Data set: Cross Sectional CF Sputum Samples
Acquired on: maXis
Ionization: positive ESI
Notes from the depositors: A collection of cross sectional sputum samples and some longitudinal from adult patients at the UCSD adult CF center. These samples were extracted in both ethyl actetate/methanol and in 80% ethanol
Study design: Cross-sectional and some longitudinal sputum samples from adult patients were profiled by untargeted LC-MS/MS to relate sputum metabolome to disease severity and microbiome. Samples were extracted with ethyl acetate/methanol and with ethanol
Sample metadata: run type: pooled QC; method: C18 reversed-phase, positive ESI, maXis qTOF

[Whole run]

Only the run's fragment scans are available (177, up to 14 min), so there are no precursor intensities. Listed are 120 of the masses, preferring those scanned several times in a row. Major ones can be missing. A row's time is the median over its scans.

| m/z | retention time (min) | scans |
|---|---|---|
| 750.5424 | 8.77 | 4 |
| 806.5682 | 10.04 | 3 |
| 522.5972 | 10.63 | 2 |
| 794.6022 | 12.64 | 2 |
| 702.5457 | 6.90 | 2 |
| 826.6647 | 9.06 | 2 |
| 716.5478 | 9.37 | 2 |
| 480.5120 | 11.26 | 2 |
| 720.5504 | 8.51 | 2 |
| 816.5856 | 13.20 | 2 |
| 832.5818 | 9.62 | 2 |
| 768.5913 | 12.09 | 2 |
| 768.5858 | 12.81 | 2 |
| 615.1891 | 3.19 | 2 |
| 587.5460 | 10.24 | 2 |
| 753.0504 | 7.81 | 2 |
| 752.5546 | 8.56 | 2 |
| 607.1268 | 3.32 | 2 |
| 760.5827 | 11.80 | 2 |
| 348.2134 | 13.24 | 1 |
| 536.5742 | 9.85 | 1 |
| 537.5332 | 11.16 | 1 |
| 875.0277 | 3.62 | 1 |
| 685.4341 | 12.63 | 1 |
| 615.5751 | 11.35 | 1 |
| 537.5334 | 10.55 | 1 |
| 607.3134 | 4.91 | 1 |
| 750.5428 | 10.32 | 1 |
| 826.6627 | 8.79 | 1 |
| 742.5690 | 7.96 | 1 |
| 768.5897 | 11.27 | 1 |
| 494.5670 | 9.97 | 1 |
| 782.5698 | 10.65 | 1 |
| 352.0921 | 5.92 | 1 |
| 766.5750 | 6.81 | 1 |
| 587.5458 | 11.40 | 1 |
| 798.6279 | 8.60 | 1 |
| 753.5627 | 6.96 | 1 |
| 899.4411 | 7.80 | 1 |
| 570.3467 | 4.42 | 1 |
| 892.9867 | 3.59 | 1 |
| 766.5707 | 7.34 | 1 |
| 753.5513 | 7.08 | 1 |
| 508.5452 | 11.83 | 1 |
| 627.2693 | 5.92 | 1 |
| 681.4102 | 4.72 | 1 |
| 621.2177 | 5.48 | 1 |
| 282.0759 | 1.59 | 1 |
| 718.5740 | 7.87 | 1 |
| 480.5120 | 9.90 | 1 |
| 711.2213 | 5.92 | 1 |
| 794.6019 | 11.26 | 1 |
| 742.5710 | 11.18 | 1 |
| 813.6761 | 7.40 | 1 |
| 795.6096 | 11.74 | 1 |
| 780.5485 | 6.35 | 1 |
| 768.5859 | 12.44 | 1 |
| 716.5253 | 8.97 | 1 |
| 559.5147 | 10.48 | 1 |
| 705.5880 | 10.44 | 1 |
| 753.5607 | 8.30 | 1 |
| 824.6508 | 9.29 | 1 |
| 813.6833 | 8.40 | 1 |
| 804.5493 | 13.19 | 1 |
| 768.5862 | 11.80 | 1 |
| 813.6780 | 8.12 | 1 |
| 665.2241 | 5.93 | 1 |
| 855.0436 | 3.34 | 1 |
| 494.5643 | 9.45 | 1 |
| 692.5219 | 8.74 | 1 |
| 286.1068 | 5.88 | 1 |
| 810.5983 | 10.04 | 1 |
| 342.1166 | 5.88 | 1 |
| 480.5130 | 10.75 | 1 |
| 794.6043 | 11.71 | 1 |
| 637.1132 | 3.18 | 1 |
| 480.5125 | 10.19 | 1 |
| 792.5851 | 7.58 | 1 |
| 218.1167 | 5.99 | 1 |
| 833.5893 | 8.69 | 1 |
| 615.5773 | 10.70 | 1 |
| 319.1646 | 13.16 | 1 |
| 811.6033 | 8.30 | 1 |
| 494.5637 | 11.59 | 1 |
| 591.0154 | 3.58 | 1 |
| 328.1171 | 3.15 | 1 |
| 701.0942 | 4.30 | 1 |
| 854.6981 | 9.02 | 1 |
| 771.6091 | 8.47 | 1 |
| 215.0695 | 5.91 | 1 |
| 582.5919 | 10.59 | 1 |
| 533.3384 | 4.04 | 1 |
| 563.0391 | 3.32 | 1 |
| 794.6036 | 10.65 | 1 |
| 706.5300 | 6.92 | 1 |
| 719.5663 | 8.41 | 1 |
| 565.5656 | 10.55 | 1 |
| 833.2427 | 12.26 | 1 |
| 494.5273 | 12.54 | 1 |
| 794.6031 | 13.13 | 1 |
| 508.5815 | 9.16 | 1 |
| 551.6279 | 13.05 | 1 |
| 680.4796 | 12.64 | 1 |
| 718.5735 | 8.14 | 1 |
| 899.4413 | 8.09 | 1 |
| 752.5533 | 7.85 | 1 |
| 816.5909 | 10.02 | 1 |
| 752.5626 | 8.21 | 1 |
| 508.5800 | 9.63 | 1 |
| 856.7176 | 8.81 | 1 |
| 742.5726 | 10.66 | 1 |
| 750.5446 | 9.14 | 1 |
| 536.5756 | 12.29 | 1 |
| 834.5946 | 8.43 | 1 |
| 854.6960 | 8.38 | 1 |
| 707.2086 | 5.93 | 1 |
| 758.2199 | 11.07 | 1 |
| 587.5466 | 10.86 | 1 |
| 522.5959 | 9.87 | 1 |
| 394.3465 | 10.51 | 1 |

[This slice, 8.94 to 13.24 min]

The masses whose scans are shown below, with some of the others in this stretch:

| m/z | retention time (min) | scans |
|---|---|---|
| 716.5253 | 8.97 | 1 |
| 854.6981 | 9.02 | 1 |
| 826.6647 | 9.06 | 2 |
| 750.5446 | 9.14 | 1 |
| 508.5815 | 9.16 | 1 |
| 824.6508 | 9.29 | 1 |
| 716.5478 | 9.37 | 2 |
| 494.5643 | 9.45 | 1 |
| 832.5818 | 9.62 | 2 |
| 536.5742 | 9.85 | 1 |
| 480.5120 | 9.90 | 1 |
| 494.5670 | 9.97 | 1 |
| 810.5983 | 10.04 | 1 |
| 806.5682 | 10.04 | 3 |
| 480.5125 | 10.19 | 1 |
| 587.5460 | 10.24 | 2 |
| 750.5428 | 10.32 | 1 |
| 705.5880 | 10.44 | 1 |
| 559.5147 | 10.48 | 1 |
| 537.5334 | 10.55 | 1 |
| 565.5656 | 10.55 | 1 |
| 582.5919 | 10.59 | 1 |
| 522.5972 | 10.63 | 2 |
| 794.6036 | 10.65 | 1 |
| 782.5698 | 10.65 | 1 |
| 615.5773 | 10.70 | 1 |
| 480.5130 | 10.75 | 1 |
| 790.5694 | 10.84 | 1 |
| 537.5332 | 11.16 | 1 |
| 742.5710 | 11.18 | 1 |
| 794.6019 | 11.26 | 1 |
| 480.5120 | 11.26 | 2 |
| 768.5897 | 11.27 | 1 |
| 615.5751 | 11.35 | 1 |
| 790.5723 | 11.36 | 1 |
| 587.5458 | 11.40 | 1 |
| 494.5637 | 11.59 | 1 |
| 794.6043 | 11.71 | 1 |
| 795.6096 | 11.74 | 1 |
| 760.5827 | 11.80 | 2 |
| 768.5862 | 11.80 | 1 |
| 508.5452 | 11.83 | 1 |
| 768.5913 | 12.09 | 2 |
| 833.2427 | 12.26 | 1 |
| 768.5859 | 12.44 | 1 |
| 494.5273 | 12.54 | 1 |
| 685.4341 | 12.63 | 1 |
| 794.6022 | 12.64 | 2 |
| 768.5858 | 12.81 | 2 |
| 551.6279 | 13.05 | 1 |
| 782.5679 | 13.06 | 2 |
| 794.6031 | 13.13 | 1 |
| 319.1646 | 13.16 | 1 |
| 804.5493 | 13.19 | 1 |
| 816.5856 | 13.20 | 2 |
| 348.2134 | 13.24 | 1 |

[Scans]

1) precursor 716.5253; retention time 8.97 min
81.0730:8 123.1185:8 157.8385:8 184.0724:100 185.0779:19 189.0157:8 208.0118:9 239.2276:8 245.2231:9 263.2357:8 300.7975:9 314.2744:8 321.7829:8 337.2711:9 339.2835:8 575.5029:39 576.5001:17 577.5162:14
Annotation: Ion formula probably C39H75NO8P+. Confidence 0.57. Class: Glycerophospholipids.
Peaks:
  189.0157 C3H10O7P+
  263.2357 C18H31O+
  575.5029 C37H67O4+ (loss of C2H8NO4P)
  576.5001 C36H66NO4+ (loss of C3H9O4P)
  577.5162 C37H69O4+ (loss of C2H6NO4P)

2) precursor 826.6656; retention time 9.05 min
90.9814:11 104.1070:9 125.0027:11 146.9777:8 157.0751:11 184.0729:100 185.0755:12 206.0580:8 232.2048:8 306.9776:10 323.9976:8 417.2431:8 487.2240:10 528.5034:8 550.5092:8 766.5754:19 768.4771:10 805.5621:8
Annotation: A weak lead: PC O-40:3, C48H92NO7P, [M+H]+. Confidence 0.59.
Peaks:
  104.1070 C5H14NO+
  206.0580 C7H13NO4P+
  232.2048 C16H26N+

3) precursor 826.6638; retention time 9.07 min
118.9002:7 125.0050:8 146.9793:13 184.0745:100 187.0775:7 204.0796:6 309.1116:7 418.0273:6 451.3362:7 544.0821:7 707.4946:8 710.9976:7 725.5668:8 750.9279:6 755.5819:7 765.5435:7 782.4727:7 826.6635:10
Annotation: Ion formula probably C48H93NO7P+. A better scan would help confirm this. Confidence 0.64.

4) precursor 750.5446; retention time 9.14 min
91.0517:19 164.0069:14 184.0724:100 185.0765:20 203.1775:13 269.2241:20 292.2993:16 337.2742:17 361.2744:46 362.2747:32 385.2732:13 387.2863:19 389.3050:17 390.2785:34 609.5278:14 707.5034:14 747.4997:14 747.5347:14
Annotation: Ion formula probably C43H77NO7P+. Confidence 0.80. Class: Glycerophospholipids.
Peaks:
  292.2993 C20H38N+
  337.2742 C21H37O3+
  361.2744 C23H37O3+
  389.3050 C25H41O3+
  609.5278 C41H69O3+ (loss of C2H8NO4P)
  707.5034 C41H72O7P+ (loss of C2H5N)

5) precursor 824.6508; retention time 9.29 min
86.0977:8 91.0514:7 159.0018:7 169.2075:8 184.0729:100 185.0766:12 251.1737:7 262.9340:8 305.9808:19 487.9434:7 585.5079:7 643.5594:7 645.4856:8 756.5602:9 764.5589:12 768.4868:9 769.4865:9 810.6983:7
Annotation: [M+H]+ of PC O-40:4, C48H90NO7P (rule-based lipid annotation). Sum composition; the individual chains are not resolved.
Peaks:
  645.4856 C36H70O7P+ (loss of C12H21N)

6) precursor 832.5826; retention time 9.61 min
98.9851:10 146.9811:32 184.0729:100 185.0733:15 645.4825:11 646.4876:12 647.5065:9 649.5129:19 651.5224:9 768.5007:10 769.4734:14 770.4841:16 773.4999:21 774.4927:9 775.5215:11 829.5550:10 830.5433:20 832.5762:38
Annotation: Likely formula C48H82NO8P ([M+H]+, ion C48H83NO8P+). Confidence 0.81. Class: Glycerophospholipids.
Peaks:
  98.9851 H4O4P+
  645.4825 C36H70O7P+ (loss of C12H13NO)
  775.5215 C45H76O8P+ (loss of C3H7N)
  832.5762 C48H83NO8P+ precursor

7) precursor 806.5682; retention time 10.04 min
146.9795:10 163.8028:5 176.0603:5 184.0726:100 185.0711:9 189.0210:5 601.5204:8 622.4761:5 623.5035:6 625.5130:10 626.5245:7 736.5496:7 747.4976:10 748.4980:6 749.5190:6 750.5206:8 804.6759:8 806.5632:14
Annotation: A weak lead: PC 38:6, C46H80NO8P, [M+H]+. A better scan would help confirm this. Confidence 0.68.
Peaks:
  601.5204 C39H69O4+
  626.5245 C37H73NO4P+ (loss of C9H8O4)
  747.4976 C43H72O8P+ (loss of C3H9N)
  806.5632 C46H81NO8P+ precursor

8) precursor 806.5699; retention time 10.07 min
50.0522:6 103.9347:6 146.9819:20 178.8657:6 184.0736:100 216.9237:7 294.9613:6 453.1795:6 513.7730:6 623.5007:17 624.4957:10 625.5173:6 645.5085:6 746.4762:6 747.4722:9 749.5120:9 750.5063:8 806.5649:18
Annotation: Probably PC 38:6, C46H80NO8P, as [M+H]+. Confidence 0.74.
Peaks:
  749.5120 C43H74O8P+ (loss of C3H7N)
  750.5063 C42H73NO8P+ (loss of C4H8)
  806.5649 C46H81NO8P+ precursor

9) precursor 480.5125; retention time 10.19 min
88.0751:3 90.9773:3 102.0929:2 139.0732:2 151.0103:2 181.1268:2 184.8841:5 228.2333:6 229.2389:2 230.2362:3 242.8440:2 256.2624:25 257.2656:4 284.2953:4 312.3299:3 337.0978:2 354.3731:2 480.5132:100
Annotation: Likely formula C32H65NO ([M+H]+, ion C32H66NO+). Confidence 0.86. Class: Fatty Acyls.
Peaks:
  88.0751 C4H10NO+
  228.2333 C14H30NO+
  256.2624 C16H34NO+
  284.2953 C18H38NO+ (loss of C14H28)
  354.3731 C23H48NO+ (loss of C9H18)
  480.5132 C32H66NO+ precursor
Chance of each structure for C32H65NO [M+H]+:
  N-hexadecylhexadecanamide, CCCCCCCCCCCCCCCCNC(=O)CCCCCCCCCCCCCCC 45%
  N-octadecyltetradecanamide, CCCCCCCCCCCCCCCCCCNC(=O)CCCCCCCCCCCCC 11%
  not listed 44%

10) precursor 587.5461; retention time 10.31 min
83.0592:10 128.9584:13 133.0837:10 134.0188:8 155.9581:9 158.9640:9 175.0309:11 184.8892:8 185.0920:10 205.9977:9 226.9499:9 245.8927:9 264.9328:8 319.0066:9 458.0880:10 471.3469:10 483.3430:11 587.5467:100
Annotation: Ion formula probably C36H72N2NaO2+. Another ion of the same compound would help confirm this.

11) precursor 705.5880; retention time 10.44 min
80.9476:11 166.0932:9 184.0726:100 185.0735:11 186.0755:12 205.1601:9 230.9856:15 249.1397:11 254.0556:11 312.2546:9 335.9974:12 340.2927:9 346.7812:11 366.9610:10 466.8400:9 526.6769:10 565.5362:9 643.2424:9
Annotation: Fragments are those of a sphingomyelin. Mass fits SM 34:0;O2, C39H81N2O6P, as [M+H]+. Sum composition; the individual chains are not resolved.
Peaks:
  312.2546 C18H34NO3+

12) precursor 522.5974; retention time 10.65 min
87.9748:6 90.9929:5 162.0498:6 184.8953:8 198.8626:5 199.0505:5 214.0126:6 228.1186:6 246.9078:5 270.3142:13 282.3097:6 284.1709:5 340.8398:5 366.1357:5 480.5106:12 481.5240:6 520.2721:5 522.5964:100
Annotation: Ion formula probably C36H76N+.

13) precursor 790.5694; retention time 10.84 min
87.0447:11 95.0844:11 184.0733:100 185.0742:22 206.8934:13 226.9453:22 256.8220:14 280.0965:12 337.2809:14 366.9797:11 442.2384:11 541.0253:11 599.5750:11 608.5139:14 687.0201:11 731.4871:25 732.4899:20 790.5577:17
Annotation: ether phosphatidylcholine; PC O-38:7; C46H80NO7P; [M+H]+. Sum composition; the individual chains are not resolved.
Peaks:
  87.0447 C4H7O2+
  95.0844 C7H11+
  280.0965 C17H14NO3+
  599.5750 C41H75O2+ (loss of C5H6NO5P)

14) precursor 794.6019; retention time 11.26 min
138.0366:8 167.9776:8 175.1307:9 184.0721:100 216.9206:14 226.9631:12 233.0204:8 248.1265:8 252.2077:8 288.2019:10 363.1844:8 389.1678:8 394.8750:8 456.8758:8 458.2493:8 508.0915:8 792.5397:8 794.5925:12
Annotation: Level 3: PC O-38:5 | C46H84NO7P | [M+H]+.
Peaks:
  233.0204 C8H10O6P+
  248.1265 C14H18NO3+

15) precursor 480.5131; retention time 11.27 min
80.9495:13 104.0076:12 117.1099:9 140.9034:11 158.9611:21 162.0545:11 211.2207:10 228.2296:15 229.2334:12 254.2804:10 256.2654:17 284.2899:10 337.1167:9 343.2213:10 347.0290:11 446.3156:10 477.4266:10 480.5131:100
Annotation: Ion formula probably C32H66NO+. A better scan would help confirm this. Some main peaks are unassigned, so the spectrum may be mixed.

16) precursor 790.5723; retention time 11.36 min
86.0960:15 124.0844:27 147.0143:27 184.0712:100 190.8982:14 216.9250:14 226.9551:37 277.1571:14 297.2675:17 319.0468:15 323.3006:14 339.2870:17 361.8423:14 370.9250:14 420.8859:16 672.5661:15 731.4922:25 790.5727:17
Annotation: Ion formula probably C46H81NO7P+. Some main peaks are unassigned, so the spectrum may be mixed.

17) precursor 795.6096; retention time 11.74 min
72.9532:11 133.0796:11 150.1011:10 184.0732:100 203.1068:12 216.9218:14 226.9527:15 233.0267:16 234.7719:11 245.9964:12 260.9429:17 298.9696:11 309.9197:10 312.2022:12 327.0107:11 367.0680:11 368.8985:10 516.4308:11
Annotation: Ion formula probably C46H85NO7P+. The selected precursor is its M+1 isotope peak.

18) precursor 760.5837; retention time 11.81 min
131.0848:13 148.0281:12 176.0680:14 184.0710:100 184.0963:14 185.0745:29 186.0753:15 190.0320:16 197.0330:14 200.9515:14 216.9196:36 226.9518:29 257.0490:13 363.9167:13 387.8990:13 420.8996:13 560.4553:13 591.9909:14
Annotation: The ion is C42H83NO8P+. Some main peaks are unassigned, so the spectrum may be mixed.

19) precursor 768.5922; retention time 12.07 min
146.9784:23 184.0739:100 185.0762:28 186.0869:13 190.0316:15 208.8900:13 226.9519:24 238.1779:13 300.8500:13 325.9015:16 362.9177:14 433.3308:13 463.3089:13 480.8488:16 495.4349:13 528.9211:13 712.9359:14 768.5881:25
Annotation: Ion formula probably C44H83NO7P+. A better scan would help confirm this. Some main peaks are unassigned, so the spectrum may be mixed.

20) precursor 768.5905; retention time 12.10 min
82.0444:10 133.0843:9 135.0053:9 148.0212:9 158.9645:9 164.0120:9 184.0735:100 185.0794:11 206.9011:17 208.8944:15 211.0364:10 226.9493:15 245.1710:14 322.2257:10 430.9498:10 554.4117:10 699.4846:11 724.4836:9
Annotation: [M+H]+ of PC O-36:4, C44H82NO7P (rule-based lipid annotation). Only the total of carbons and double bonds is known.
Peaks:
  211.0364 C6H12O6P+

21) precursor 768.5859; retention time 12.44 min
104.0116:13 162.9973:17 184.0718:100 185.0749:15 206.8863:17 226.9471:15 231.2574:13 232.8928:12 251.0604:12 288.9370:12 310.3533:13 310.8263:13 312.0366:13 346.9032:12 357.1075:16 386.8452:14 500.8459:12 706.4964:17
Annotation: [M+H]+ of PC O-36:4, C44H82NO7P (rule-based lipid annotation). Sum composition; the individual chains are not resolved.
Peaks:
  357.1075 C16H22O7P+

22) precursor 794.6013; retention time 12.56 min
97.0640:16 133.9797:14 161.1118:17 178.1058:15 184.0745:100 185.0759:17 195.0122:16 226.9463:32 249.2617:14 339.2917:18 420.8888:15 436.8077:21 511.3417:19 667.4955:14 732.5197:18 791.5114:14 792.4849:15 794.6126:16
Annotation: [M+H]+ of PC O-38:5, C46H84NO7P (rule-based lipid annotation).
Peaks:
  97.0640 C6H9O+
  339.2917 C24H37N+•
  511.3417 C28H50NO5P+•
  667.4955 C38H70NO6P+•
  794.6126 C46H85NO7P+ precursor

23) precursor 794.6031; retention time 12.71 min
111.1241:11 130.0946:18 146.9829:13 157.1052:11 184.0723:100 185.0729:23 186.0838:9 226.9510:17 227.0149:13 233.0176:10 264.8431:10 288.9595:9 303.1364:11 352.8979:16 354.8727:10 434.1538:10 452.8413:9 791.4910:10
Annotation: Probably PC O-38:5, C46H84NO7P, as [M+H]+.

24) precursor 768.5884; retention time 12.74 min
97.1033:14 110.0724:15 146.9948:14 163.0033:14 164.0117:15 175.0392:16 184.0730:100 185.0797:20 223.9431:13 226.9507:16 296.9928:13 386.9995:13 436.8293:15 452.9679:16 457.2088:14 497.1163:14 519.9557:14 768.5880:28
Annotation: ether phosphatidylcholine; PC O-36:4; C44H82NO7P; [M+H]+. Only the total of carbons and double bonds is known.
Peaks:
  164.0117 C4H7NO4P+
  175.0392 C10H7O3+
  185.0797 C9H13O4+
  768.5880 C44H83NO7P+ precursor

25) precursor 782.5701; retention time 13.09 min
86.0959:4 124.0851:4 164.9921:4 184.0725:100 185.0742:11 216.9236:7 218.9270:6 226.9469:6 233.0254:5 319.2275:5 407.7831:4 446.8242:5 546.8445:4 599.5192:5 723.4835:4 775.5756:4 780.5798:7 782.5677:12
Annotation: Likely formula C44H80NO8P ([M+H]+, ion C44H81NO8P+). Confidence 0.93. Class: Glycerophospholipids.
Peaks:
  86.0959 C5H12N+
  319.2275 C20H31O3+
  782.5677 C44H81NO8P+ precursor

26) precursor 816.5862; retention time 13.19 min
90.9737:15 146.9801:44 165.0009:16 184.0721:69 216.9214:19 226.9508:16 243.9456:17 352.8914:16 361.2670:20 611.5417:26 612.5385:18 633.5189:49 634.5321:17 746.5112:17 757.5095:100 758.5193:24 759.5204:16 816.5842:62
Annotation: A weak lead: PC O-38:5, C46H84NO7P, [M+Na]+. Confidence 0.57.
Peaks:
  611.5417 C41H71O3+
  746.5112 C41H74NNaO7P+ (loss of C5H10)
  757.5095 C43H75NaO7P+ (loss of C3H9N)
  758.5193 C43H76NaO7P+•
  759.5204 C42H75NNaO7P+•
  816.5842 C46H84NNaO7P+ precursor

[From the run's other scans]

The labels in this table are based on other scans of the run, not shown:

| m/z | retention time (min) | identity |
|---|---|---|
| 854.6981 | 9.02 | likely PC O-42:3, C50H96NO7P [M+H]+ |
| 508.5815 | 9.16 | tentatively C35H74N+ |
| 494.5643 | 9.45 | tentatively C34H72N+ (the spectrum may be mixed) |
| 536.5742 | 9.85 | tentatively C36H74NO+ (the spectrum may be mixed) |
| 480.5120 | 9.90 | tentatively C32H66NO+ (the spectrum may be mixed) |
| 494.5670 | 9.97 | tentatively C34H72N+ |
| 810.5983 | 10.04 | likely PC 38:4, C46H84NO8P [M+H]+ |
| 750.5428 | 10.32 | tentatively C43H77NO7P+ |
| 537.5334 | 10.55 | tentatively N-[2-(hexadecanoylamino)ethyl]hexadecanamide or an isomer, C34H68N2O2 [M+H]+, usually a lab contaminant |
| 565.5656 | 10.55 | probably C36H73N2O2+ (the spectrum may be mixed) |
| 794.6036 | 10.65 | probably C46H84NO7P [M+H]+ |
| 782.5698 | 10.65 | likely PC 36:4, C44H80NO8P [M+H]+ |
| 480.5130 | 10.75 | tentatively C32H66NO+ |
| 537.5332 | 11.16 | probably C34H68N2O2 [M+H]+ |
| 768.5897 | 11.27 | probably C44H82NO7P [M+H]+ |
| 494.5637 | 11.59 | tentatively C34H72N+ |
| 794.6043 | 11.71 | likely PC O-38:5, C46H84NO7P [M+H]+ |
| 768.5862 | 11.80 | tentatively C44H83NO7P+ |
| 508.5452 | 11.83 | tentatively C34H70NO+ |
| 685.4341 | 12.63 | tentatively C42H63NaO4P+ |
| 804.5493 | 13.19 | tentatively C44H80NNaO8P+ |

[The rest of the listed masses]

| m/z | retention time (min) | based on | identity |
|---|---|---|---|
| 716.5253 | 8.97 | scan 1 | tentatively C39H75NO8P+ |
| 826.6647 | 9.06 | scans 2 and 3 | tentatively PC O-40:3, C48H92NO7P [M+H]+ |
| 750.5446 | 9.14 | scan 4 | tentatively C43H77NO7P+ |
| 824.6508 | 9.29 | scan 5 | PC O-40:4, C48H90NO7P [M+H]+ |
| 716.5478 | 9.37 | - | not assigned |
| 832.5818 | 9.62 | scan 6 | probably C48H82NO8P [M+H]+ |
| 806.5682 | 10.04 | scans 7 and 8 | likely PC 38:6, C46H80NO8P [M+H]+ |
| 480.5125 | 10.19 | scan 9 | probably C32H65NO [M+H]+ |
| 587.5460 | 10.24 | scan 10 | tentatively C36H72N2NaO2+ |
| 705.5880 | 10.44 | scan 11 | SM 34:0;O2, C39H81N2O6P [M+H]+ |
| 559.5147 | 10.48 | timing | probably [M+Na]+ of the molecule that gives 537.5334 (tentatively N-[2-(hexadecanoylamino)ethyl]hexadecanamide or an isomer), usually a lab contaminant |
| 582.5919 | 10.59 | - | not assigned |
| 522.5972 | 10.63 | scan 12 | tentatively C36H76N+ |
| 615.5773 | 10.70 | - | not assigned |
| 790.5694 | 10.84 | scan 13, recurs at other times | PC O-38:7, C46H80NO7P [M+H]+ (perhaps background, or a peak's tail) |
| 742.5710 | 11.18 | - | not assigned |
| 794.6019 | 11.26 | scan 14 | PC O-38:5, C46H84NO7P [M+H]+ |
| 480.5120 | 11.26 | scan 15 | tentatively C32H66NO+ (the spectrum may be mixed) |
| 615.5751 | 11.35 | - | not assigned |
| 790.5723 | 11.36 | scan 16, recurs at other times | tentatively C46H81NO7P+ (the spectrum may be mixed) (perhaps background, or a peak's tail) |
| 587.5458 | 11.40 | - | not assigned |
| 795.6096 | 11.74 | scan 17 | perhaps an isotope peak of C46H85NO7P+ |
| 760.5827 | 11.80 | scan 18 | probably C42H83NO8P+ (the spectrum may be mixed) |
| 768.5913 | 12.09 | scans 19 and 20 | PC O-36:4, C44H82NO7P [M+H]+ |
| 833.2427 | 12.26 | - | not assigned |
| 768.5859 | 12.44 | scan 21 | PC O-36:4, C44H82NO7P [M+H]+ |
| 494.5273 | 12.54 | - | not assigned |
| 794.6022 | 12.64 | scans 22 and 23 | PC O-38:5, C46H84NO7P [M+H]+ |
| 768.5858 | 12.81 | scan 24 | PC O-36:4, C44H82NO7P [M+H]+ |
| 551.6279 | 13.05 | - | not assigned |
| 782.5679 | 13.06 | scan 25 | probably C44H80NO8P [M+H]+ |
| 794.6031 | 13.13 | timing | probably [M+H]+ of the molecule that gives 816.5856 (tentatively PC O-38:5) |
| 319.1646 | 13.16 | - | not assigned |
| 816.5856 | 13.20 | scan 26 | tentatively PC O-38:5, C46H84NO7P [M+Na]+ |
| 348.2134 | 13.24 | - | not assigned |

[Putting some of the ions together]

- At 10.55 min, 2 masses probably come from one molecule, tentatively N-[2-(hexadecanoylamino)ethyl]hexadecanamide or an isomer (C34H68N2O2), usually a lab contaminant: 537.5334 [M+H]+ and 559.5147 [M+Na]+.
- At 13.20 min, 2 masses probably come from one molecule, tentatively PC O-38:5 (C46H84NO7P): 816.5856 [M+Na]+ and 794.6031 [M+H]+.